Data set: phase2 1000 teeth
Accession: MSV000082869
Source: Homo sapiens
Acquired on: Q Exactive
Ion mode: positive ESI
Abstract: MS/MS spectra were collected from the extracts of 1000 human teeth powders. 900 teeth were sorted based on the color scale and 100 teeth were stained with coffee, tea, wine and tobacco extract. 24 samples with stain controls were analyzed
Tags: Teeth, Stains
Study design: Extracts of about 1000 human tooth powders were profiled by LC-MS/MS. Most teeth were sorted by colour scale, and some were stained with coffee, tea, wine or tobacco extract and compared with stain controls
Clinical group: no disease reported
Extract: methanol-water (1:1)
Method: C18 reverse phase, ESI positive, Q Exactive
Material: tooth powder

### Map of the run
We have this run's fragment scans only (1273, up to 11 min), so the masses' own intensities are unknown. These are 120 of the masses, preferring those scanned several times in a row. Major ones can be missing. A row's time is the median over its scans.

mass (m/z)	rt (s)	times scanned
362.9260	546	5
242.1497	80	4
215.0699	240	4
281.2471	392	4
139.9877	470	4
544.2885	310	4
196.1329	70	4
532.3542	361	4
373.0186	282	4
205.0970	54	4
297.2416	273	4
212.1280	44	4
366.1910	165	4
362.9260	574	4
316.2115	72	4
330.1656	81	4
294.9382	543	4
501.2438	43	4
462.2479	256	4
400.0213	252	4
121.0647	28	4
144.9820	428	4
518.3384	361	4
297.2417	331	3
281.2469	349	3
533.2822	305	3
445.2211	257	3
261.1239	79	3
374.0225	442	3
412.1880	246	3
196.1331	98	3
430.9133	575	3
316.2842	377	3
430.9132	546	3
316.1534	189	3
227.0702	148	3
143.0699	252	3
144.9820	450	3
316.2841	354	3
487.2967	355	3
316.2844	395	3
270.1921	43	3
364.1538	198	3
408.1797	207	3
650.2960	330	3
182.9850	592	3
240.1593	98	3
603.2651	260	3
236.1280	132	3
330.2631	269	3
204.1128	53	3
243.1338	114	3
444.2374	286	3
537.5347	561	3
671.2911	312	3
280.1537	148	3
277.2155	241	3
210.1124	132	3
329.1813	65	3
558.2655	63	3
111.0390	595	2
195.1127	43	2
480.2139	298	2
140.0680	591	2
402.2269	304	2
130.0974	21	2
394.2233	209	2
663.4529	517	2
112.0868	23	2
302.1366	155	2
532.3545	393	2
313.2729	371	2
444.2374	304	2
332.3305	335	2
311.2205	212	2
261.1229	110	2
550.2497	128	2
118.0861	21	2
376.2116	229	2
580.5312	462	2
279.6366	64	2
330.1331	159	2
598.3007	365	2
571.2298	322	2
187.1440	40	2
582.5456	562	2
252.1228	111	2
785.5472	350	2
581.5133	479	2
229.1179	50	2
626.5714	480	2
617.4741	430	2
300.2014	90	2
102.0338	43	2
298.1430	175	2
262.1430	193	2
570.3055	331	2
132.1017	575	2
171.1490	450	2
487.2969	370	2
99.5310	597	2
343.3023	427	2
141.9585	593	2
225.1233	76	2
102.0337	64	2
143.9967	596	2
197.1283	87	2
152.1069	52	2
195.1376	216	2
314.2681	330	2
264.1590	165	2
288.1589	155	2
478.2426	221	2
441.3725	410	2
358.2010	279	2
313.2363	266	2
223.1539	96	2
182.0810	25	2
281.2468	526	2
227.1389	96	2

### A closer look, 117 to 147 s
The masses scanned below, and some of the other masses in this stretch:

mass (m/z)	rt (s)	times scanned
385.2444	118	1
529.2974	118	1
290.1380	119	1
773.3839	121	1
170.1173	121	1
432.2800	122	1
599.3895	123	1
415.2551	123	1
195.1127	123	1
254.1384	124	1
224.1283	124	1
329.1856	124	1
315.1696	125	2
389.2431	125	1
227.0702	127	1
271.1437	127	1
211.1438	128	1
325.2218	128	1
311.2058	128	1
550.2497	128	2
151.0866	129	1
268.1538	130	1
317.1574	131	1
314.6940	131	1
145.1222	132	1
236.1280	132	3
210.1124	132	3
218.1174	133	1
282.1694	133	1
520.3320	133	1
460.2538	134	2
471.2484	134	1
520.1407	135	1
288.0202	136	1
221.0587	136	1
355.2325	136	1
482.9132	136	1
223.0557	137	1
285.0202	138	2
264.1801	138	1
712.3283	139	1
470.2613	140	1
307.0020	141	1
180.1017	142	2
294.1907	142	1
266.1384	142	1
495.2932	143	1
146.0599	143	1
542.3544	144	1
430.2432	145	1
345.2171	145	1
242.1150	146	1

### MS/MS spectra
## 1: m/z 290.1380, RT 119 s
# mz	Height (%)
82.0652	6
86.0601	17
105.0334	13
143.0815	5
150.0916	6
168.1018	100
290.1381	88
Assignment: Putatively Benzoylecgonine (C16H19NO4, [M+H]+): CN1C2CCC1C(C(=O)O)C(OC(=O)c1ccccc1)C2.
Assigned peaks: 290.1381 C16H20NO4+ (precursor) | 168.1018 C9H14NO2+ (*C1CC2CCC(C1C(=O)O)N2C) | 150.0916 C9H12NO+ (loss of C7H8O3) | 105.0334 C7H5O+ benzoyl | 82.0652 C5H8N+

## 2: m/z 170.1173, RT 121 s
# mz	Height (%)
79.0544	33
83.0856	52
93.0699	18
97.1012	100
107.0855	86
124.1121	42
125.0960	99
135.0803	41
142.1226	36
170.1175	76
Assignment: Composition C9H16NO2+; not identified further. (p = 1.00).
Assigned peaks: 170.1175 C9H16NO2+ (precursor) | 142.1226 C8H16NO+ (loss of CO) | 135.0803 C9H11O+ (loss of H2O + NH3) | 125.0960 C8H13O+ (loss of CH3NO) | 124.1121 C8H14N+ (loss of CH2O2) | 107.0855 C8H11+ (loss of CH5NO2) | 97.1012 C7H13+ (loss of C2H3NO2) | 93.0699 C7H9+ (loss of C2H7NO2) | 83.0856 C6H11+ (loss of C3H5NO2) | 79.0544 C6H7+ (loss of C3H9NO2)
Ranked candidates for C9H17NO3 [M+H-H2O]+: 9-amino-9-oxononanoic acid, NC(=O)CCCCCCCC(=O)O, p=10% | something else, p=90%

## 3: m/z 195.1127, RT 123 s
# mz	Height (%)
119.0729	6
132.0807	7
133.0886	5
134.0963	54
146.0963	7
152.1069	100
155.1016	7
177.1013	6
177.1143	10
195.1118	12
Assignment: Likely formula C10H14N2O2 ([M+H]+, ion C10H15N2O2+). (p = 0.93).
Assigned peaks: 195.1118 C10H15N2O2+ (precursor) | 177.1013 C10H13N2O+ (loss of H2O) | 152.1069 C9H14NO+ (loss of HNCO) | 134.0963 C9H12N+ (loss of CH3NO2) | 132.0807 C9H10N+ (loss of CH5NO2)
Ranked candidates for C10H14N2O2 [M+H]+: 1-(2-hydroxyethyl)-1-(4-methylphenyl)urea, Cc1ccc(N(CCO)C(N)=O)cc1, p=37% | Cc1cccc(N(CCO)C(N)=O)c1 (in silico), p=9% | 1-(2-hydroxyethyl)-1-(2-methylphenyl)urea, Cc1ccccc1N(CCO)C(N)=O, p=7% | something else, p=47%

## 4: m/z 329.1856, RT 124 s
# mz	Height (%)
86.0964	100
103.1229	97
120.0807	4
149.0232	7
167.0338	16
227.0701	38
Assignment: Best ion formula, uncertain: C19H25N2O3+. (p = 0.61).
Assigned peaks: 227.0701 C14H11O3+ (loss of C5H14N2) | 149.0232 C8H5O3+ (loss of C11H20N2) | 120.0807 C8H10N+ | 103.1229 C5H15N2+ | 86.0964 C5H12N+

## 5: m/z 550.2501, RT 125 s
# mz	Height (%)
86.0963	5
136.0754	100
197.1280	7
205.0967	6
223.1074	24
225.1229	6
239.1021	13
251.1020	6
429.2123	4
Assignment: Likely formula C25H35N5O9 ([M+H]+, ion C25H36N5O9+). (p = 0.99). Class: Polypeptides.
Assigned peaks: 251.1020 C12H15N2O4+ | 239.1021 C11H15N2O4+ | 225.1229 C11H17N2O3+ | 223.1074 C11H15N2O3+ | 205.0967 C11H13N2O2+ | 197.1280 C10H17N2O2+ | 136.0754 C8H10NO+ | 86.0963 C5H12N+
Ranked candidates for C25H35N5O9 [M+H]+: CC(C)CC(NC(=O)C1CCC(=O)N1)C(=O)NC(CO)C(=O)NC(Cc1ccc(O)cc1)C(=O)NCC(=O)O (in silico), p=12% | CCC(C)C(NC(=O)C1CCC(=O)N1)C(=O)NC(CO)C(=O)NC(Cc1ccc(O)cc1)C(=O)NCC(=O)O (in silico), p=4% | something else, p=84%

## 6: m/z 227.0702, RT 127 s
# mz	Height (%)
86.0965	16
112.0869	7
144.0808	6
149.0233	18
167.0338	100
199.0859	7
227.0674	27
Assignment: Precursor loses C6H6 to 149.0233. Small ions: 112.0869 C5H10N3+, 86.0965 C5H12N+.

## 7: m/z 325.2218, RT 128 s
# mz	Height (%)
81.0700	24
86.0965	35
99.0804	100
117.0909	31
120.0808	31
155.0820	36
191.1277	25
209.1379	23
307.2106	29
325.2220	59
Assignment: Precursor loses H2O to 307.2106. Small ions: 120.0808 C8H10N+, 117.0909 C6H13O2+, 99.0804 C6H11O+, 86.0965 C5H12N+, 81.0700 C6H9+. Tentative formulas, best first: C16H29N4O3+, score 0.13.

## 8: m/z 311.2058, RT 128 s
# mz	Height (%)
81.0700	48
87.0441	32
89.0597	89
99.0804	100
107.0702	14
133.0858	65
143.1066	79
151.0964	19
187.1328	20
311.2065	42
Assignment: Likely formula C14H30O7 ([M+H]+, ion C14H31O7+). (p = 0.97).
Assigned peaks: 311.2065 C14H31O7+ (precursor) | 151.0964 C6H15O4+ (loss of C8H16O3) | 143.1066 C8H15O2+ | 133.0858 C6H13O3+ (loss of C8H18O4) | 107.0702 C4H11O3+ | 99.0804 C6H11O+ | 89.0597 C4H9O2+ | 87.0441 C4H7O2+ | 81.0700 C6H9+

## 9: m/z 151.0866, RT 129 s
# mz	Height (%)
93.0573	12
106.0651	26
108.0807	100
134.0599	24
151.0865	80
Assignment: Likely formula C8H10N2O ([M+H]+, ion C8H11N2O+). (p = 0.98).
Assigned peaks: 151.0865 C8H11N2O+ (precursor) | 134.0599 C8H8NO+ (loss of NH3) | 108.0807 C7H10N+ (loss of HNCO) | 106.0651 C7H8N+ (loss of CH3NO) | 93.0573 C6H7N+•
Ranked candidates for C8H10N2O [M+H]+: (4-methylphenyl)urea, Cc1ccc(NC(N)=O)cc1, p=16% | (3-methylphenyl)urea, Cc1cccc(NC(N)=O)c1, p=5% | (2-methylphenyl)urea, Cc1ccccc1NC(N)=O, p=5% | something else, p=74%

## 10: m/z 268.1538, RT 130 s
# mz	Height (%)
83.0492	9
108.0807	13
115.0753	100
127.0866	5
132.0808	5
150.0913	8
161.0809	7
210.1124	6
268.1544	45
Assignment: Composition C14H22NO4+; not identified further. (p = 0.94).
Assigned peaks: 268.1544 C14H22NO4+ (precursor) | 210.1124 C11H16NO3+ (loss of C3H6O) | 161.0809 C7H13O4+ (loss of C7H9N) | 150.0913 C9H12NO+ (loss of C5H10O3) | 132.0808 C9H10N+ (loss of C5H12O4) | 115.0753 C6H11O2+ (loss of C8H11NO2) | 108.0807 C7H10N+ (loss of C7H12O4) | 83.0492 C5H7O+ (loss of C9H15NO3)

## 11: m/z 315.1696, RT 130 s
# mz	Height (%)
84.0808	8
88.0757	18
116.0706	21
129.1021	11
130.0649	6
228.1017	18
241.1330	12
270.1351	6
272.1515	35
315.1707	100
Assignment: Composition C18H23N2O3+; not identified further. (p = 0.98).
Assigned peaks: 315.1707 C18H23N2O3+ (precursor) | 272.1515 C16H20N2O2+• | 270.1351 C16H18N2O2+• | 241.1330 C15H17N2O+ (loss of C3H6O2) | 228.1017 C14H14NO2+ (loss of C4H9NO) | 130.0649 C9H8N+ (loss of C9H15NO3) | 129.1021 C6H13N2O+ (loss of C12H10O2) | 116.0706 C5H10NO2+ (loss of C13H13NO) | 88.0757 C4H10NO+ | 84.0808 C5H10N+

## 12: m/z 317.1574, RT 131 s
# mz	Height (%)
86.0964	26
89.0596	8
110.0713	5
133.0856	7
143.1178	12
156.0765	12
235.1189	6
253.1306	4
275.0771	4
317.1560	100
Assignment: Small ions: 156.0765 C6H10N3O2+, 143.1178 C7H15N2O+, 89.0596 C4H9O2+, 86.0964 C5H12N+.

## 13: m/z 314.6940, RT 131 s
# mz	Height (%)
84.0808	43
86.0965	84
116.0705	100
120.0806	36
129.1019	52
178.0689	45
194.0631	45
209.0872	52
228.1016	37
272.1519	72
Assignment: Small ions: 86.0965 C5H12N+, 84.0808 C5H10N+.

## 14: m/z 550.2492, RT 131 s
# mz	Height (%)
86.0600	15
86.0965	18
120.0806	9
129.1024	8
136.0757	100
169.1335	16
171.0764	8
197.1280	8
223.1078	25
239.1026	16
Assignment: Likely formula C25H35N5O9 ([M+H]+, ion C25H36N5O9+). (p = 0.81).
Assigned peaks: 239.1026 C11H15N2O4+ | 223.1078 C11H15N2O3+ | 197.1280 C10H17N2O2+ | 171.0764 C7H11N2O3+ | 169.1335 C9H17N2O+ | 136.0757 C8H10NO+ | 129.1024 C6H13N2O+ | 120.0806 C8H10N+ | 86.0965 C5H12N+ | 86.0600 C4H8NO+

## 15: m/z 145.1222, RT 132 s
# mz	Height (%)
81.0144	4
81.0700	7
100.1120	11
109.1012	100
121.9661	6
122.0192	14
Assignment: Likely formula C8H16O2 ([M+H]+, ion C8H17O2+). (p = 0.95).
Assigned peaks: 109.1012 C8H13+ (loss of 2 H2O) | 81.0700 C6H9+

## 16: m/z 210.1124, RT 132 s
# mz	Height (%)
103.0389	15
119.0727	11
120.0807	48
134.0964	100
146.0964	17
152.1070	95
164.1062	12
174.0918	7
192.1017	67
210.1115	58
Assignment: Likely formula C11H15NO3 ([M+H]+, ion C11H16NO3+). (p = 0.99).
Assigned peaks: 210.1115 C11H16NO3+ (precursor) | 192.1017 C11H14NO2+ (loss of H2O) | 174.0918 C11H12NO+ (loss of 2 H2O) | 164.1062 C10H14NO+ (loss of CH2O2) | 152.1070 C9H14NO+ (loss of C2H2O2) | 146.0964 C10H12N+ (loss of CH2O2 + H2O) | 134.0964 C9H12N+ (loss of C2H4O3) | 120.0807 C8H10N+ (loss of C3H6O3) | 119.0727 C8H9N+• | 103.0389 C4H7O3+ (loss of C7H9N)
Ranked candidates for C11H15NO3 [M+H]+: Cc1ccc(N(CCO)C(=O)CO)cc1 (in silico), p=6% | Cc1cccc(N(CCO)C(=O)CO)c1 (in silico), p=4% | something else, p=90%

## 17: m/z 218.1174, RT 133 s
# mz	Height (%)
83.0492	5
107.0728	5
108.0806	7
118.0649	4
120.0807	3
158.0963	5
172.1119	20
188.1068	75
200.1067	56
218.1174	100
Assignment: Composition C13H16NO2+; not identified further. (p = 1.00).
Assigned peaks: 218.1174 C13H16NO2+ (precursor) | 200.1067 C13H14NO+ (loss of H2O) | 188.1068 C12H14NO+ (loss of CH2O) | 172.1119 C12H14N+ (loss of CH2O2) | 158.0963 C11H12N+ (loss of C2H4O2) | 120.0807 C8H10N+ (loss of C5H6O2) | 118.0649 C8H8N+ (loss of C5H8O2) | 108.0806 C7H10N+ (loss of C6H6O2) | 83.0492 C5H7O+ (loss of C8H9NO)

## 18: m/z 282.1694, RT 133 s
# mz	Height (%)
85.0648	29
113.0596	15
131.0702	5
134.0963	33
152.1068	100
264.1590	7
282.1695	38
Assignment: Best ion formula, uncertain: C15H24NO4+. (p = 0.65).
Assigned peaks: 282.1695 C15H24NO4+ (precursor) | 264.1590 C15H22NO3+ (loss of H2O) | 152.1068 C9H14NO+ (loss of C6H10O3) | 134.0963 C9H12N+ (loss of C6H12O4) | 131.0702 C6H11O3+ (loss of C9H13NO) | 113.0596 C6H9O2+ (loss of C9H15NO2) | 85.0648 C5H9O+ (loss of C10H15NO3)

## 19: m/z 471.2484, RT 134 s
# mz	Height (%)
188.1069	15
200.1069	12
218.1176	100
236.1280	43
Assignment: Composition C26H35N2O6+; not identified further. (p = 0.98).
Assigned peaks: 236.1280 C13H18NO3+ | 218.1176 C13H16NO2+ | 200.1069 C13H14NO+ | 188.1069 C12H14NO+

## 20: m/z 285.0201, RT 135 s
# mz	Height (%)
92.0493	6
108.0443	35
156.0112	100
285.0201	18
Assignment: C10H9ClN4O2S, seen as [M+H]+. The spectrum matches Sulfachloropyridazine, Nc1ccc(S(=O)(=O)Nc2ccc(Cl)nn2)cc1 (MSI level 2).
Assigned peaks: 285.0201 C10H10ClN4O2S+ (precursor) | 156.0112 C6H6NO2S+ (*S(=O)(=O)c1ccc(N)cc1) | 108.0443 C6H6NO+ (loss of C4H4ClN3OS) | 92.0493 C6H6N+ (*c1ccc(N)cc1)

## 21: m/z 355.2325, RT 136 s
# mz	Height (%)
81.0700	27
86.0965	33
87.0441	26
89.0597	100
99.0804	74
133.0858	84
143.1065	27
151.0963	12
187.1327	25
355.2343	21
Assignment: Tentative formulas, best first: C17H31N4O4+, score 0.78. The first would be C17H30N4O4 as [M+H]+. Assuming C17H31N4O4+: fragment formulas: 187.1327 C10H19O3+, 151.0963 C6H15O4+, 143.1065 C8H15O2+, 99.0804 C6H11O+, 87.0441 C4H7O2+, 86.0965 C5H12N+, 81.0700 C6H9+.

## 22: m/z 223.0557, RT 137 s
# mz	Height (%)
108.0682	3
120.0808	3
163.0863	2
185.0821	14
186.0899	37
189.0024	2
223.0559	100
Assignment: Best ion formula, uncertain: C10H10ClN4+. What was isolated is the M+2 isotope of that ion. (p = 0.62)

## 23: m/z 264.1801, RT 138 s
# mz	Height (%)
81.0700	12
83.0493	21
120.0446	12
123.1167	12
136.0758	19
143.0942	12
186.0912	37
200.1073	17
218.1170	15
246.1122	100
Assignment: Best ion formula, uncertain: C12H26NO5+. A better scan would help confirm this.

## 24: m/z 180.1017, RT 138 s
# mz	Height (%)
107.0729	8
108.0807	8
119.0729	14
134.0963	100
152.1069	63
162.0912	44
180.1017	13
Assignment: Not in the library, but it fragments like 2-Hydroxy-N-phenylpropanamide (CC(O)C(=O)Nc1ccccc1) offset by +14.0157 = +CH2. Likely C10H13NO2, observed as [M+H]+. The formula is firmer than the structure.
Assigned peaks: 180.1017 C10H14NO2+ (precursor) | 162.0912 C10H12NO+ (loss of H2O) | 134.0963 C9H12N+ (loss of CH2O2) | 108.0807 C7H10N+ (loss of C3H4O2)

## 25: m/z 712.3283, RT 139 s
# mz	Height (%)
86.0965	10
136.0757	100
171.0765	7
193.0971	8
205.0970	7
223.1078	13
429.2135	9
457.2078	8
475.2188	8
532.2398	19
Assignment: Likely formula C34H45N7O10 ([M+H]+, ion C34H46N7O10+). (p = 0.88).
Assigned peaks: 532.2398 C25H34N5O8+ (loss of C9H12N2O2) | 475.2188 C23H31N4O7+ | 223.1078 C11H15N2O3+ | 205.0970 C11H13N2O2+ | 193.0971 C10H13N2O2+ | 171.0765 C7H11N2O3+ | 136.0757 C8H10NO+ | 86.0965 C5H12N+
Ranked candidates for C34H45N7O10 [M+H]+: CC(C)CC(NC(=O)C1CCC(=O)N1)C(=O)NC(CO)C(=O)NC(Cc1ccc(O)cc1)C(=O)NCC(=O)NC(Cc1ccc(O)cc1)C(N)=O (in silico), p=11% | CCC(C)C(NC(=O)C1CCC(=O)N1)C(=O)NC(CO)C(=O)NC(Cc1ccc(O)cc1)C(=O)NCC(=O)NC(Cc1ccc(O)cc1)C(N)=O (in silico), p=3% | something else, p=86%

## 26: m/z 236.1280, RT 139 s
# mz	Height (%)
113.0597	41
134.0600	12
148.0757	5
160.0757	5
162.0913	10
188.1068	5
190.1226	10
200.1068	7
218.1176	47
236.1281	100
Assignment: Likely formula C13H17NO3 ([M+H]+, ion C13H18NO3+). (p = 0.98).
Assigned peaks: 236.1281 C13H18NO3+ (precursor) | 218.1176 C13H16NO2+ (loss of H2O) | 200.1068 C13H14NO+ (loss of 2 H2O) | 190.1226 C12H16NO+ (loss of CH2O2) | 188.1068 C12H14NO+ (loss of CH4O2) | 162.0913 C10H12NO+ (loss of C3H6O2) | 160.0757 C10H10NO+ (loss of C3H8O2) | 148.0757 C9H10NO+ (loss of C4H8O2) | 134.0600 C8H8NO+ (loss of C5H10O2) | 113.0597 C6H9O2+ (loss of C7H9NO)

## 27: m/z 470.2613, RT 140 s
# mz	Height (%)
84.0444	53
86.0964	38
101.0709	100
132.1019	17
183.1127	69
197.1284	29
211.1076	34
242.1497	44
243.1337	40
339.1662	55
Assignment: Likely formula C21H35N5O7 ([M+H]+, ion C21H36N5O7+). (p = 0.95).
Assigned peaks: 339.1662 C15H23N4O5+ (loss of C6H13NO2) | 243.1337 C11H19N2O4+ | 242.1497 C11H20N3O3+ | 211.1076 C10H15N2O3+ | 197.1284 C10H17N2O2+ | 183.1127 C9H15N2O2+ | 132.1019 C6H14NO2+ | 101.0709 C4H9N2O+ | 86.0964 C5H12N+ | 84.0444 C4H6NO+

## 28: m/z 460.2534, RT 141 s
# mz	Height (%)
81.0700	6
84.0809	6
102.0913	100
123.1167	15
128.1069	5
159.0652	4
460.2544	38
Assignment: Best ion formula, uncertain: C22H38NO9+. A better scan would help confirm this. (p = 0.75).
Assigned peaks: 460.2544 C22H38NO9+ (precursor) | 159.0652 C7H11O4+ | 128.1069 C7H14NO+ | 123.1167 C9H15+ | 102.0913 C5H12NO+ | 84.0809 C5H10N+ | 81.0700 C6H9+

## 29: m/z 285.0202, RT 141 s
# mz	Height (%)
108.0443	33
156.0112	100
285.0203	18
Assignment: Sulfachloropyridazine, C10H9ClN4O2S, [M+H]+, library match (level 2). SMILES c1(S(=O)(=O)Nc2ccc(Cl)nn2)ccc(N)cc1 Stereochemistry is not determined.
Assigned peaks: 285.0203 C10H10ClN4O2S+ (precursor) | 156.0112 C6H6NO2S+ (*S(=O)(=O)c1ccc(N)cc1) | 108.0443 C6H6NO+ (loss of C4H4ClN3OS)

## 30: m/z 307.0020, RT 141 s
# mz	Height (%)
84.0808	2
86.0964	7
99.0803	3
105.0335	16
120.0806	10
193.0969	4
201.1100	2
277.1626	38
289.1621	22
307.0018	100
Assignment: Elutes with scan 20, and together they fit one molecule, C10H9ClN4O2S, as [M+H]+ there and [M+Na]+ here. So this ion is probably C10H9ClN4NaO2S+.

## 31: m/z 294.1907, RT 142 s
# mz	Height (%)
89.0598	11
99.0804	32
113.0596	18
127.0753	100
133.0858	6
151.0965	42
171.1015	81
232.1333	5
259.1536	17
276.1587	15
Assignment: Likely formula C13H24O6 ([M+NH4]+, ion C13H28NO6+). (p = 0.98).
Assigned peaks: 259.1536 C13H23O5+ (loss of H2O + NH3) | 151.0965 C6H15O4+ (loss of C7H13NO2) | 133.0858 C6H13O3+ (loss of C7H15NO3) | 127.0753 C7H11O2+ | 113.0596 C6H9O2+ | 99.0804 C6H11O+ (loss of C7H17NO5) | 89.0598 C4H9O2+
Ranked candidates for C13H24O6 [M+NH4]+: CC(=O)CCCCC(=O)OCCOCCOCCO (in silico), p=17% | something else, p=83%

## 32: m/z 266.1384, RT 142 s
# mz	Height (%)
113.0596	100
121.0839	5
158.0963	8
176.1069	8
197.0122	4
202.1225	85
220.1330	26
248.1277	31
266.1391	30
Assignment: Composition C14H20NO4+; not identified further. (p = 0.97).
Assigned peaks: 266.1391 C14H20NO4+ (precursor) | 248.1277 C14H18NO3+ (loss of H2O) | 220.1330 C13H18NO2+ (loss of CH2O2) | 202.1225 C13H16NO+ (loss of CH2O2 + H2O) | 176.1069 C11H14NO+ (loss of C3H6O3) | 158.0963 C11H12N+ (loss of C3H8O4) | 113.0596 C6H9O2+ (loss of C8H11NO2)

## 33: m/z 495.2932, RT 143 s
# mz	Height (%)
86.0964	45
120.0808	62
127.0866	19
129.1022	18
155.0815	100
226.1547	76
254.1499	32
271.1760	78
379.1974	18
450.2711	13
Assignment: Likely formula C23H38N6O6 ([M+H]+, ion C23H39N6O6+). (p = 0.87).
Assigned peaks: 450.2711 C22H36N5O5+ (loss of CH3NO) | 379.1974 C18H27N4O5+ (loss of C5H12N2O) | 271.1760 C12H23N4O3+ | 254.1499 C12H20N3O3+ | 226.1547 C11H20N3O2+ | 155.0815 C7H11N2O2+ | 129.1022 C6H13N2O+ | 127.0866 C6H11N2O+ | 120.0808 C8H10N+ | 86.0964 C5H12N+

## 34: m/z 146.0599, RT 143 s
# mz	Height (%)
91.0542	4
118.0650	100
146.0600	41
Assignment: Composition C9H8NO+; not identified further. Possibly formed in the source. (p = 1.00).
Assigned peaks: 146.0600 C9H8NO+ (precursor) | 118.0650 C8H8N+ (loss of CO) | 91.0542 C7H7+ (loss of C2HNO)

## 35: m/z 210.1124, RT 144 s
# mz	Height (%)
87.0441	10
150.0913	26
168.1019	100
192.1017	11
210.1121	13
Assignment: Likely formula C11H15NO3 ([M+H]+, ion C11H16NO3+). (p = 0.88).
Assigned peaks: 210.1121 C11H16NO3+ (precursor) | 192.1017 C11H14NO2+ (loss of H2O) | 168.1019 C9H14NO2+ (loss of C2H2O) | 150.0913 C9H12NO+ (loss of C2H4O2) | 87.0441 C4H7O2+ (loss of C7H9NO)

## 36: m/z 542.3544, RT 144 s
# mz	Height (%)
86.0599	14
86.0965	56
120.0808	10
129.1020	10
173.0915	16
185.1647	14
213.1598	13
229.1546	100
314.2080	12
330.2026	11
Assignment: Likely formula C26H47N5O7 ([M+H]+, ion C26H48N5O7+). (p = 0.98).
Assigned peaks: 330.2026 C15H28N3O5+ | 314.2080 C15H28N3O4+ | 229.1546 C11H21N2O3+ | 213.1598 C11H21N2O2+ | 185.1647 C10H21N2O+ | 173.0915 C7H13N2O3+ | 129.1020 C6H13N2O+ | 120.0808 C8H10N+ | 86.0965 C5H12N+ | 86.0599 C4H8NO+

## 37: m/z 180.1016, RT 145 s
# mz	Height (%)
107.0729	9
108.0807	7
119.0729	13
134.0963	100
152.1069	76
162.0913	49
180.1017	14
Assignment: Likely formula C10H13NO2 ([M+H]+, ion C10H14NO2+). (p = 0.99).
Assigned peaks: 180.1017 C10H14NO2+ (precursor) | 162.0913 C10H12NO+ (loss of H2O) | 152.1069 C9H14NO+ (loss of CO) | 134.0963 C9H12N+ (loss of CH2O2) | 119.0729 C8H9N+• | 108.0807 C7H10N+ (loss of C3H4O2)

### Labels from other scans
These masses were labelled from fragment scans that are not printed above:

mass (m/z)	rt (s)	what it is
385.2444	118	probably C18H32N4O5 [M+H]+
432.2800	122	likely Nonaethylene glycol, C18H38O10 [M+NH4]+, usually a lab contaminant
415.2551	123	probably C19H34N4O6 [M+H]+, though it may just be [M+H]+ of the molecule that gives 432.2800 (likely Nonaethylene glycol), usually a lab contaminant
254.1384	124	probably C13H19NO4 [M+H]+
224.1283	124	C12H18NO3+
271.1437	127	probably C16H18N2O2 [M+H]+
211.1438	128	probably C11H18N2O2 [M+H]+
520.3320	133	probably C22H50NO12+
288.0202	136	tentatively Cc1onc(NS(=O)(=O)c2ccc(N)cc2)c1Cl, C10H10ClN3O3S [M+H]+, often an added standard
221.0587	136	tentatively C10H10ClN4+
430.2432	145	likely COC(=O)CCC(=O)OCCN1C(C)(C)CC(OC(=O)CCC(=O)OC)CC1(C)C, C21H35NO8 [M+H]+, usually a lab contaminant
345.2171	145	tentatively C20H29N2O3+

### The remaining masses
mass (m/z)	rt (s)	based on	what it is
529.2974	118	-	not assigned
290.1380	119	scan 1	putatively Benzoylecgonine, C16H19NO4 [M+H]+
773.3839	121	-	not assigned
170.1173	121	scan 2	C9H16NO2+
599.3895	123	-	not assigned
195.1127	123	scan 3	probably C10H14N2O2 [M+H]+
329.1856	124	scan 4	tentatively C19H25N2O3+
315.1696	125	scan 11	C18H23N2O3+
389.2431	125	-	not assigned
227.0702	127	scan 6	not assigned
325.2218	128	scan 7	not assigned
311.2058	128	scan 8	probably C14H30O7 [M+H]+
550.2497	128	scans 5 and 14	probably C25H35N5O9 [M+H]+
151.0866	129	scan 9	probably C8H10N2O [M+H]+
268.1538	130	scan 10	C14H22NO4+
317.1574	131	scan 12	not assigned
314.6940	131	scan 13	not assigned
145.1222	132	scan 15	probably C8H16O2 [M+H]+
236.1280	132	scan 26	probably C13H17NO3 [M+H]+
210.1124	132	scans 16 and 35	probably C11H15NO3 [M+H]+
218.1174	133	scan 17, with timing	probably [M+H-H2O]+ of the molecule that gives 236.1280 (C13H17NO3)
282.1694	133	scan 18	tentatively C15H24NO4+
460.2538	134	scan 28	tentatively C22H38NO9+
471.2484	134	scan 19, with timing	probably [2M+H]+ of the molecule that gives 236.1280 (C13H17NO3)
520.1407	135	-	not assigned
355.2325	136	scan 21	not assigned
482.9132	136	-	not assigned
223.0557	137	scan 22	perhaps an isotope peak of C10H10ClN4+
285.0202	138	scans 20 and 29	putatively Sulfachloropyridazine, C10H9ClN4O2S [M+H]+, often an added standard
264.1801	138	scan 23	tentatively C12H26NO5+
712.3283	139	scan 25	probably C34H45N7O10 [M+H]+
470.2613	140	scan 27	probably C21H35N5O7 [M+H]+
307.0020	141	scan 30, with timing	probably [M+Na]+ of the molecule that gives 285.0202 (putatively Sulfachloropyridazine), often an added standard
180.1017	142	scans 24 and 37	probably C10H13NO2 [M+H]+
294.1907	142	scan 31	probably C13H24O6 [M+NH4]+
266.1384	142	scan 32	C14H20NO4+
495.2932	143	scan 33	probably C23H38N6O6 [M+H]+
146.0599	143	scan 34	C9H8NO+
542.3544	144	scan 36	probably C26H47N5O7 [M+H]+
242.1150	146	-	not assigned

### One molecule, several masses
- At 132 s, 3 masses probably come from one molecule, C13H17NO3: 236.1280 [M+H]+, 218.1174 [M+H-H2O]+ and 471.2484 [2M+H]+.
- At 138 s, 2 masses probably come from one molecule, putatively Sulfachloropyridazine (C10H9ClN4O2S), often an added standard: 285.0202 [M+H]+ and 307.0020 [M+Na]+.